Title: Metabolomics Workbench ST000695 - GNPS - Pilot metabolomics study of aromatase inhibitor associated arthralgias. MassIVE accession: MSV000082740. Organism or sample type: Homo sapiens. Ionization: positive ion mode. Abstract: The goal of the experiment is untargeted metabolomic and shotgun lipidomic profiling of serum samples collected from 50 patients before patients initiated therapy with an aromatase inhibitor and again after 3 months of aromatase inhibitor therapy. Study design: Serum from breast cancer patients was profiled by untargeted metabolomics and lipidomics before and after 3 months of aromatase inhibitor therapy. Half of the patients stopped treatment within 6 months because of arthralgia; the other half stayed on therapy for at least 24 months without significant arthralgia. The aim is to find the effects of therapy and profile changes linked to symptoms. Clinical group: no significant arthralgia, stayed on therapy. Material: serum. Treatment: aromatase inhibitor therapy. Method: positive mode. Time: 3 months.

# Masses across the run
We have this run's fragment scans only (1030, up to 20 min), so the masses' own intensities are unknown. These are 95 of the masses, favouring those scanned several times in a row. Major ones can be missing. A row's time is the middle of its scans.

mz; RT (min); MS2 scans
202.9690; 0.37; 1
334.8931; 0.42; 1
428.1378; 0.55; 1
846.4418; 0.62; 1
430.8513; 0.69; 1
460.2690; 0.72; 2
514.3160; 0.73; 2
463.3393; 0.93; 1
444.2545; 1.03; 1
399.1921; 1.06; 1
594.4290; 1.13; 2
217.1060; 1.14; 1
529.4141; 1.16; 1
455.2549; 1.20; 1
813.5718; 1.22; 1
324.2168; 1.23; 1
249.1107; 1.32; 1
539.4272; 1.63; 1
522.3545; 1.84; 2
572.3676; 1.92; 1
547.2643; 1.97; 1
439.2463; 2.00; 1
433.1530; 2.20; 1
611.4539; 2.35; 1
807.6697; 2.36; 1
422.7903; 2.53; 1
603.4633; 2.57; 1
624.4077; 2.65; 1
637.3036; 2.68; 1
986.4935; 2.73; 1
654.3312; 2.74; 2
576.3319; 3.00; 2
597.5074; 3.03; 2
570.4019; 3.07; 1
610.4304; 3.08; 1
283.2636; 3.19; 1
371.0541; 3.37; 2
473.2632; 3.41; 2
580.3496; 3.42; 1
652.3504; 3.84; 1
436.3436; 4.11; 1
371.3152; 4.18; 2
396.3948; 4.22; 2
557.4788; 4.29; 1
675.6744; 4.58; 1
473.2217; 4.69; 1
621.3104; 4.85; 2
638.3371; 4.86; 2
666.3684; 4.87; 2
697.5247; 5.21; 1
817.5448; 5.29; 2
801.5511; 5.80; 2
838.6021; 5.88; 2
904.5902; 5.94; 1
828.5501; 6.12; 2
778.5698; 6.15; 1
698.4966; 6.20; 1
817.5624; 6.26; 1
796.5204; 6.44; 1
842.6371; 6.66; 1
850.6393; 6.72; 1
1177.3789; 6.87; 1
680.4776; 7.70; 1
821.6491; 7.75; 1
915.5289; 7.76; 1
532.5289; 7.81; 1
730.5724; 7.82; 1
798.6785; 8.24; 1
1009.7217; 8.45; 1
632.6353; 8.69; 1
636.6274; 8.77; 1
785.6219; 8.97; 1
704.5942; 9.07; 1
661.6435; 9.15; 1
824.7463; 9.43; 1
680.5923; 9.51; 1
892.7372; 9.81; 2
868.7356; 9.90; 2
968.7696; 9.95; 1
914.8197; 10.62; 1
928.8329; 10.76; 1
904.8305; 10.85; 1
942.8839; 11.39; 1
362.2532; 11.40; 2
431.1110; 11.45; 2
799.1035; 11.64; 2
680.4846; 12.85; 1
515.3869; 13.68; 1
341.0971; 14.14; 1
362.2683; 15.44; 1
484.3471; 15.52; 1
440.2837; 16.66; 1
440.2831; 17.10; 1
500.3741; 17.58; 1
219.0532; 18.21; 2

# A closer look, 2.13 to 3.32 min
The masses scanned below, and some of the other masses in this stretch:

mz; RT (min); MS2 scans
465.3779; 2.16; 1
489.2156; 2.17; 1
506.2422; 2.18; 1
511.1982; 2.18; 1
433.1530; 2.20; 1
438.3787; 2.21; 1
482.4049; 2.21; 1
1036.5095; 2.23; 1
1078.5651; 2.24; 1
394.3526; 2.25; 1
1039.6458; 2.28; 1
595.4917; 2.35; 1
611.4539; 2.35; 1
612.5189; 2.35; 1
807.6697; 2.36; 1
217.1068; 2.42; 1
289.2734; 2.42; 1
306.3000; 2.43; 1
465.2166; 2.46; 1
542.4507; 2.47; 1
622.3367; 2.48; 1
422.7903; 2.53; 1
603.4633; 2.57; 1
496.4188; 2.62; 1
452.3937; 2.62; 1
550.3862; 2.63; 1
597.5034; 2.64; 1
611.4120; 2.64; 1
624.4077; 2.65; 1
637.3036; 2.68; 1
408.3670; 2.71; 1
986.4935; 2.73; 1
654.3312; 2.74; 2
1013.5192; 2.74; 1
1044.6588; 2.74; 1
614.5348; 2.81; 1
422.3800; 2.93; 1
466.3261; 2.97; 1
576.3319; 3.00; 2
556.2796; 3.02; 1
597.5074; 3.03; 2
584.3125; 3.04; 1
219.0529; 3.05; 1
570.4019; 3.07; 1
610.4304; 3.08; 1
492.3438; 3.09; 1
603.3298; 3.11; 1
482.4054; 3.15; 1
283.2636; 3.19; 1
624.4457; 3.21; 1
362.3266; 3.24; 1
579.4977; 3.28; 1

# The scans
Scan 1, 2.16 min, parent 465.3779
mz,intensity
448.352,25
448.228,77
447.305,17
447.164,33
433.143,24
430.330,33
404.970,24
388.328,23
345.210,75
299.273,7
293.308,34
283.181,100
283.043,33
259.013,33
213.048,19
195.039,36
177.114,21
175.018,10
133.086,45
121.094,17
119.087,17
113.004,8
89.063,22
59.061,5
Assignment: Ion formula C25H53O7+; adduct and structure open. Another ion of the same compound would help confirm this.

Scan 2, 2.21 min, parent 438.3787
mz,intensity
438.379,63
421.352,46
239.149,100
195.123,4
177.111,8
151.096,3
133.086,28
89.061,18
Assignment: Likely formula C23H48O6 ([M+NH4]+, ion C23H52NO6+).
Structure candidates for C23H48O6 [M+NH4]+, most likely first: 2-[2-[2-[2-(2-tridecoxyethoxy)ethoxy]ethoxy]ethoxy]ethanol, CCCCCCCCCCCCCOCCOCCOCCOCCOCCO 0.20 | CCCCCCCCCCCC(C)OCCOCCOCCOCCOCCO (in silico) 0.08 | CC(C)CC(C)CCCC(C)CCOCCOCCOCCOCCOCCO 0.03 | not listed 0.69
Annotated peaks: 195.123 C8H19O5+ | 239.149 C10H23O6+ | 421.352 C23H49O6+ (NH3 lost) | 438.379 precursor

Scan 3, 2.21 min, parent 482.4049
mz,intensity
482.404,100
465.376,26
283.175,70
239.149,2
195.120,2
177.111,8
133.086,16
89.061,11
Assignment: Likely formula C25H52O7 ([M+NH4]+, ion C25H56NO7+). Likely class: Organooxygen compounds.
Structure candidates for C25H52O7 [M+NH4]+, most likely first: CCCCCCCCCCCCCOCCOCCOCCOCCOCCOCCO 0.22 | CCCCCCCCCCCC(C)OCCOCCOCCOCCOCCOCCO (in silico) 0.10 | not listed 0.68
Annotated peaks: 283.175 C12H27O7+ | 482.404 precursor

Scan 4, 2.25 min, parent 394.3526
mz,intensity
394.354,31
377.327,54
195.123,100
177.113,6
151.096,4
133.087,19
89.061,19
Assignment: Likely formula C21H44O5 ([M+NH4]+, ion C21H48NO5+). Likely class: Organooxygen compounds.
Structure candidates for C21H44O5 [M+NH4]+, most likely first: 2-[2-[2-(2-tridecoxyethoxy)ethoxy]ethoxy]ethanol, CCCCCCCCCCCCCOCCOCCOCCOCCO 0.26 | 2-[2-[2-[2-(11-methyldodecoxy)ethoxy]ethoxy]ethoxy]ethanol, CC(C)CCCCCCCCCCOCCOCCOCCOCCO 0.03 | not listed 0.71
Annotated peaks: 195.123 C8H19O5+ | 377.327 C21H45O5+ (NH3 lost) | 394.354 precursor

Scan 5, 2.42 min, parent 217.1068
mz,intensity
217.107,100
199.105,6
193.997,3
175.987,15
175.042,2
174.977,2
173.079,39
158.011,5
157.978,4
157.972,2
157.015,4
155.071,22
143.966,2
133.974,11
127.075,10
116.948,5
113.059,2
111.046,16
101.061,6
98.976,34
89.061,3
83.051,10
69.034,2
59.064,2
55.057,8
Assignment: Best ion formula, uncertain: C10H17O5+. Another ion of the same compound would help confirm this.

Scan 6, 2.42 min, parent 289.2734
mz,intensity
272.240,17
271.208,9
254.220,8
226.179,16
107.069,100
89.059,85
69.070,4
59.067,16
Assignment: Likely formula C17H36O3 ([M+H]+, ion C17H37O3+).
Structure candidates for C17H36O3 [M+H]+, most likely first: 2-(2-tridecoxyethoxy)ethanol, CCCCCCCCCCCCCOCCOCCO 0.41 | 2-[2-(11-methyldodecoxy)ethoxy]ethanol, CC(C)CCCCCCCCCCOCCOCCO 0.05 | not listed 0.54
Annotated peaks: 69.070 C5H9+ | 107.069 C4H11O3+

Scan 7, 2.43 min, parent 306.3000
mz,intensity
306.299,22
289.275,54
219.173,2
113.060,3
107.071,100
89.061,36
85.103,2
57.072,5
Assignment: Appears at about the same time as scan 6, and together they fit one molecule, C17H36O3, as [M+H]+ there and [M+NH4]+ here. So this ion is probably C17H40NO3+.
Structure candidates for C17H36O3 [M+NH4]+, most likely first: 2-(2-tridecoxyethoxy)ethanol, CCCCCCCCCCCCCOCCOCCO 0.44 | 2-[2-(11-methyldodecoxy)ethoxy]ethanol, CC(C)CCCCCCCCCCOCCOCCO 0.03 | not listed 0.53
Annotated peaks: 107.071 C4H11O3+ | 289.275 C17H37O3+ (NH3 lost) | 306.299 precursor

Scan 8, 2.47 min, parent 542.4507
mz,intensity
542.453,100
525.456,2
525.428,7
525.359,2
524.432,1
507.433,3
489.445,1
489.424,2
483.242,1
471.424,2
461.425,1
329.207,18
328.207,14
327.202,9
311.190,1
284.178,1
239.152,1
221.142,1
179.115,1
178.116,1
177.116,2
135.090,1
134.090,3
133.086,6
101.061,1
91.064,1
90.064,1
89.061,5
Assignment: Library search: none. No confident formula. Losses from the precursor: NH3 to 525.428. Small ions: 89.061 C4H9O2+. Commonly read as 89.061 (polyethylene glycol unit), though other structures fit.

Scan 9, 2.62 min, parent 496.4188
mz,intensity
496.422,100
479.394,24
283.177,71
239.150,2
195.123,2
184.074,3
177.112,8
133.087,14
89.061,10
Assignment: Likely formula C26H54O7 ([M+NH4]+, ion C26H58NO7+). Likely class: Organooxygen compounds.
Annotated peaks: 283.177 C12H27O7+ | 479.394 C26H55O7+ (NH3 lost) | 496.422 precursor

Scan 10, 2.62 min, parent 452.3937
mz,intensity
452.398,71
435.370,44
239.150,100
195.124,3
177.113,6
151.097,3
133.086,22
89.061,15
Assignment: Likely formula C24H50O6 ([M+NH4]+, ion C24H54NO6+). Likely class: Organooxygen compounds.
Structure candidates for C24H50O6 [M+NH4]+, most likely first: CCCCCCCCCCCCCCOCCOCCOCCOCCOCCO 0.43 | CCCCCCCCCCCCC(C)OCCOCCOCCOCCOCCO (in silico) 0.05 | not listed 0.52
Annotated peaks: 239.150 C10H23O6+ | 435.370 C24H51O6+ (NH3 lost) | 452.398 precursor

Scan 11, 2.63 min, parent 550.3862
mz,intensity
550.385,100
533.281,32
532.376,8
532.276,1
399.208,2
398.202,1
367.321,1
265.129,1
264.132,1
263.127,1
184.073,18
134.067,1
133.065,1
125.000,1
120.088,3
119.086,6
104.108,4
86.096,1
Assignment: Lipid: LPC 20:1 (C28H56NO7P, [M+H]+).
Annotated peaks: 104.108 C5H14NO+ | 119.086 C9H11+ | 184.073 C5H15NO4P+ | 532.376 C28H55NO6P+ (H2O lost) | 550.385 precursor

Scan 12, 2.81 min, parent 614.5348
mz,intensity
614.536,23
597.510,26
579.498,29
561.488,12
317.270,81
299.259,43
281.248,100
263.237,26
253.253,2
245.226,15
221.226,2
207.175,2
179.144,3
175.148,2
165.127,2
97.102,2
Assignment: Likely formula C36H68O6 ([M+NH4]+, ion C36H72NO6+).
Annotated peaks: 245.226 C18H29+ | 263.237 C18H31O+ | 281.248 C18H33O2+ | 299.259 C18H35O3+ | 317.270 C18H37O4+ | 561.488 C36H65O4+ (2 H2O + NH3 lost) | 579.498 C36H67O5+ (H2O + NH3 lost) | 597.510 C36H69O6+ (NH3 lost) | 614.536 precursor

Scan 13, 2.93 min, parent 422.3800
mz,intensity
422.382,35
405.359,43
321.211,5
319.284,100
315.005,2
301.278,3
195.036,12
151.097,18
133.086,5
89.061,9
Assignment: Likely formula C23H48O5 ([M+NH4]+, ion C23H52NO5+). Likely class: Organooxygen compounds.
Annotated peaks: 151.097 C6H15O4+ | 319.284 C18H39O4+ | 405.359 C23H49O5+ (NH3 lost) | 422.382 precursor

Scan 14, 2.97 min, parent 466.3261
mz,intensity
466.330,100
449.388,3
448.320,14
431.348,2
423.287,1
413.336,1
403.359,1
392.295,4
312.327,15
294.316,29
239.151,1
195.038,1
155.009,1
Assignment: Likely formula C23H48NO6P ([M+H]+, ion C23H49NO6P+). Likely class: Glycerophospholipids.
Annotated peaks: 294.316 C20H40N+ | 312.327 C20H42NO+ | 392.295 C20H43NO4P+ (C3H6O2 lost) | 448.320 C23H47NO5P+ (H2O lost) | 466.330 precursor

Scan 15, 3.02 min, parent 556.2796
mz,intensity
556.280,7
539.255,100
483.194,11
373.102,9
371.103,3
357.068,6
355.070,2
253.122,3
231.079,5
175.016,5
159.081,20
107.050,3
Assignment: Formula only (level 4): C29H44NO6P, [M+Na]+.
Annotated peaks: 159.081 C11H11O+ | 483.194 C25H33NaO6P+ (C4H11N lost) | 539.255 C29H41NaO6P+ (NH3 lost) | 556.280 precursor

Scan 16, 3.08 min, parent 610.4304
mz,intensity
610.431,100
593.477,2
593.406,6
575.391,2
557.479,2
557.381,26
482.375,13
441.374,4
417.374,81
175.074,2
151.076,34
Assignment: Likely formula C34H56O8 ([M+NH4]+, ion C34H60NO8+). Likely class: Prenol lipids.
Structure candidates for C34H56O8 [M+NH4]+, most likely first: Cc1c(OC2OC(C(=O)O)C(O)C(O)C2O)cc2c(c1C)OC(C)(CCCC(C)CCCC(C)CCCC(C)C)CC2 (in silico) 0.19 | not listed 0.81
Annotated peaks: 151.076 C9H11O2+ | 417.374 C28H49O2+ | 441.374 C30H49O2+ | 482.375 C32H50O3+• | 557.381 C34H53O6+ (2 H2O + NH3 lost) | 593.406 C34H57O8+ (NH3 lost) | 610.431 precursor

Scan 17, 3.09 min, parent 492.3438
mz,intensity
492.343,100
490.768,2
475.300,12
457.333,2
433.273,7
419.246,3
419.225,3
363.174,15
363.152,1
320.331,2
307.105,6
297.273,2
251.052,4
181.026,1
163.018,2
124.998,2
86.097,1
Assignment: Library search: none. No confident formula. Losses from the precursor: C3H9N to 433.273. Small ions: 86.097 C5H12N+.

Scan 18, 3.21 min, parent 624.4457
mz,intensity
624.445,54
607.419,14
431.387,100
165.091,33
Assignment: Likely formula C35H58O8 ([M+NH4]+, ion C35H62NO8+). Likely class: Prenol lipids.
Structure candidates for C35H58O8 [M+NH4]+, most likely first: Cc1c(C)c2c(c(C)c1OC1OC(C(=O)O)C(O)C(O)C1O)CCC(C)(CCCC(C)CCCC(C)CCCC(C)C)O2 (in silico) 0.23 | not listed 0.77
Annotated peaks: 165.091 C10H13O2+ | 431.387 C29H51O2+ | 607.419 C35H59O8+ (NH3 lost) | 624.445 precursor

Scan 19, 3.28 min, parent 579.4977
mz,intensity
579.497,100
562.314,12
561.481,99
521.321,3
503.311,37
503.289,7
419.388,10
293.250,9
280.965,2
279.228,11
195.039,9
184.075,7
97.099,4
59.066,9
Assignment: Best ion formula, uncertain: C36H67O5+.

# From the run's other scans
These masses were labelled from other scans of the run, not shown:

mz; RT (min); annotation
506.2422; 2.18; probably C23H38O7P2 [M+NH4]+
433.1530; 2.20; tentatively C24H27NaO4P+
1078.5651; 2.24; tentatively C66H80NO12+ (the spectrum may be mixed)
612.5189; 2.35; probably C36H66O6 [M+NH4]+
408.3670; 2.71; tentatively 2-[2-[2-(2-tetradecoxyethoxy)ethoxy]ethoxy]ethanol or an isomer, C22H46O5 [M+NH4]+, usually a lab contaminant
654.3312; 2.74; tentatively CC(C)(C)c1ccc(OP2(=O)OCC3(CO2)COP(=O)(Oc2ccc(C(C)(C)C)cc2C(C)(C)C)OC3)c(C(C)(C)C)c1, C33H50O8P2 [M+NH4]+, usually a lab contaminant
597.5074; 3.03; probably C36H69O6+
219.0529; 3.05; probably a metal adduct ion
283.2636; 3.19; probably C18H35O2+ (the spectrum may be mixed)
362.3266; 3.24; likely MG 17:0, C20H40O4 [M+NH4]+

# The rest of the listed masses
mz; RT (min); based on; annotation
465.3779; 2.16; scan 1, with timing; probably [M+H]+ of the molecule that gives 482.4049 (C25H52O7), in a PEG-type series, so probably a contaminant
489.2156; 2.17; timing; probably [M+H]+ of the molecule that gives 506.2422 (C23H38O7P2)
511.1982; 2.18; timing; probably [M+Na]+ of the molecule that gives 506.2422 (C23H38O7P2)
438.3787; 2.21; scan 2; probably C23H48O6 [M+NH4]+, in a PEG-type series, so probably a contaminant
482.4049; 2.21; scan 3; probably C25H52O7 [M+NH4]+, in a PEG-type series, so probably a contaminant
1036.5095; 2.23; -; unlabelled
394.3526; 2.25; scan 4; probably C21H44O5 [M+NH4]+, in a PEG-type series, so probably a contaminant
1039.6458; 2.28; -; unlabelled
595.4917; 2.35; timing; probably [M+H]+ of the molecule that gives 612.5189 (C36H66O6)
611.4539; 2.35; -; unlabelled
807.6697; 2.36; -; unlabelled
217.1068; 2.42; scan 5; tentatively C10H17O5+
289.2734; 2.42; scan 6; probably C17H36O3 [M+H]+, in a PEG-type series, so probably a contaminant
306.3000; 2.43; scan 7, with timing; probably [M+NH4]+ of the molecule that gives 289.2734 (C17H36O3), in a PEG-type series, so probably a contaminant
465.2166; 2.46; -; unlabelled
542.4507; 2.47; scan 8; unlabelled
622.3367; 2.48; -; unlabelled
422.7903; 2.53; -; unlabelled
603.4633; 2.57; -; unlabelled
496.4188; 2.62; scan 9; probably C26H54O7 [M+NH4]+
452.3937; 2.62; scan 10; probably C24H50O6 [M+NH4]+
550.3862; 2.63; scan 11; LPC 20:1, C28H56NO7P [M+H]+
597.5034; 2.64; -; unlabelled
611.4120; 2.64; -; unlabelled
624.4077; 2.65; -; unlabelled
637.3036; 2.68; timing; probably [M+H]+ of the molecule that gives 654.3312 (C33H50O8P2), usually a lab contaminant
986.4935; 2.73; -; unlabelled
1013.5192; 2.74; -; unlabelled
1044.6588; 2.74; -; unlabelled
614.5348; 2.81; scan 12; probably C36H68O6 [M+NH4]+
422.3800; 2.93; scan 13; probably C23H48O5 [M+NH4]+
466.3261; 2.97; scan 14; probably C23H48NO6P [M+H]+
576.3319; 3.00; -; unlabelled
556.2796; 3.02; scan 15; probably C29H44NO6P [M+Na]+
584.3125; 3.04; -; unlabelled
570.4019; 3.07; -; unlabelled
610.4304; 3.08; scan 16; probably C34H56O8 [M+NH4]+
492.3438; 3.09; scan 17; unlabelled
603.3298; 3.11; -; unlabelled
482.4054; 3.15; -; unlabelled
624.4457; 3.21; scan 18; probably C35H58O8 [M+NH4]+
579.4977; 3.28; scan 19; tentatively C36H67O5+

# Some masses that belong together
- At 2.18 min, 3 masses probably come from one molecule, C23H38O7P2: 506.2422 [M+NH4]+, 489.2156 [M+H]+ and 511.1982 [M+Na]+.
- At 2.21 min, 2 masses probably come from one molecule, C25H52O7, in a PEG-type series, so probably a contaminant: 482.4049 [M+NH4]+ and 465.3779 [M+H]+.
- At 2.35 min, 2 masses probably come from one molecule, C36H66O6: 612.5189 [M+NH4]+ and 595.4917 [M+H]+.
- At 2.42 min, 2 masses probably come from one molecule, C17H36O3, in a PEG-type series, so probably a contaminant: 289.2734 [M+H]+ and 306.3000 [M+NH4]+.
- At 2.74 min, 2 masses probably come from one molecule, tentatively CC(C)(C)c1ccc(OP2(=O)OCC3(CO2)COP(=O)(Oc2ccc(C(C)(C)C)cc2C(C)(C)C)OC3)c(C(C)(C)C)c1 (C33H50O8P2), usually a lab contaminant: 654.3312 [M+NH4]+ and 637.3036 [M+H]+.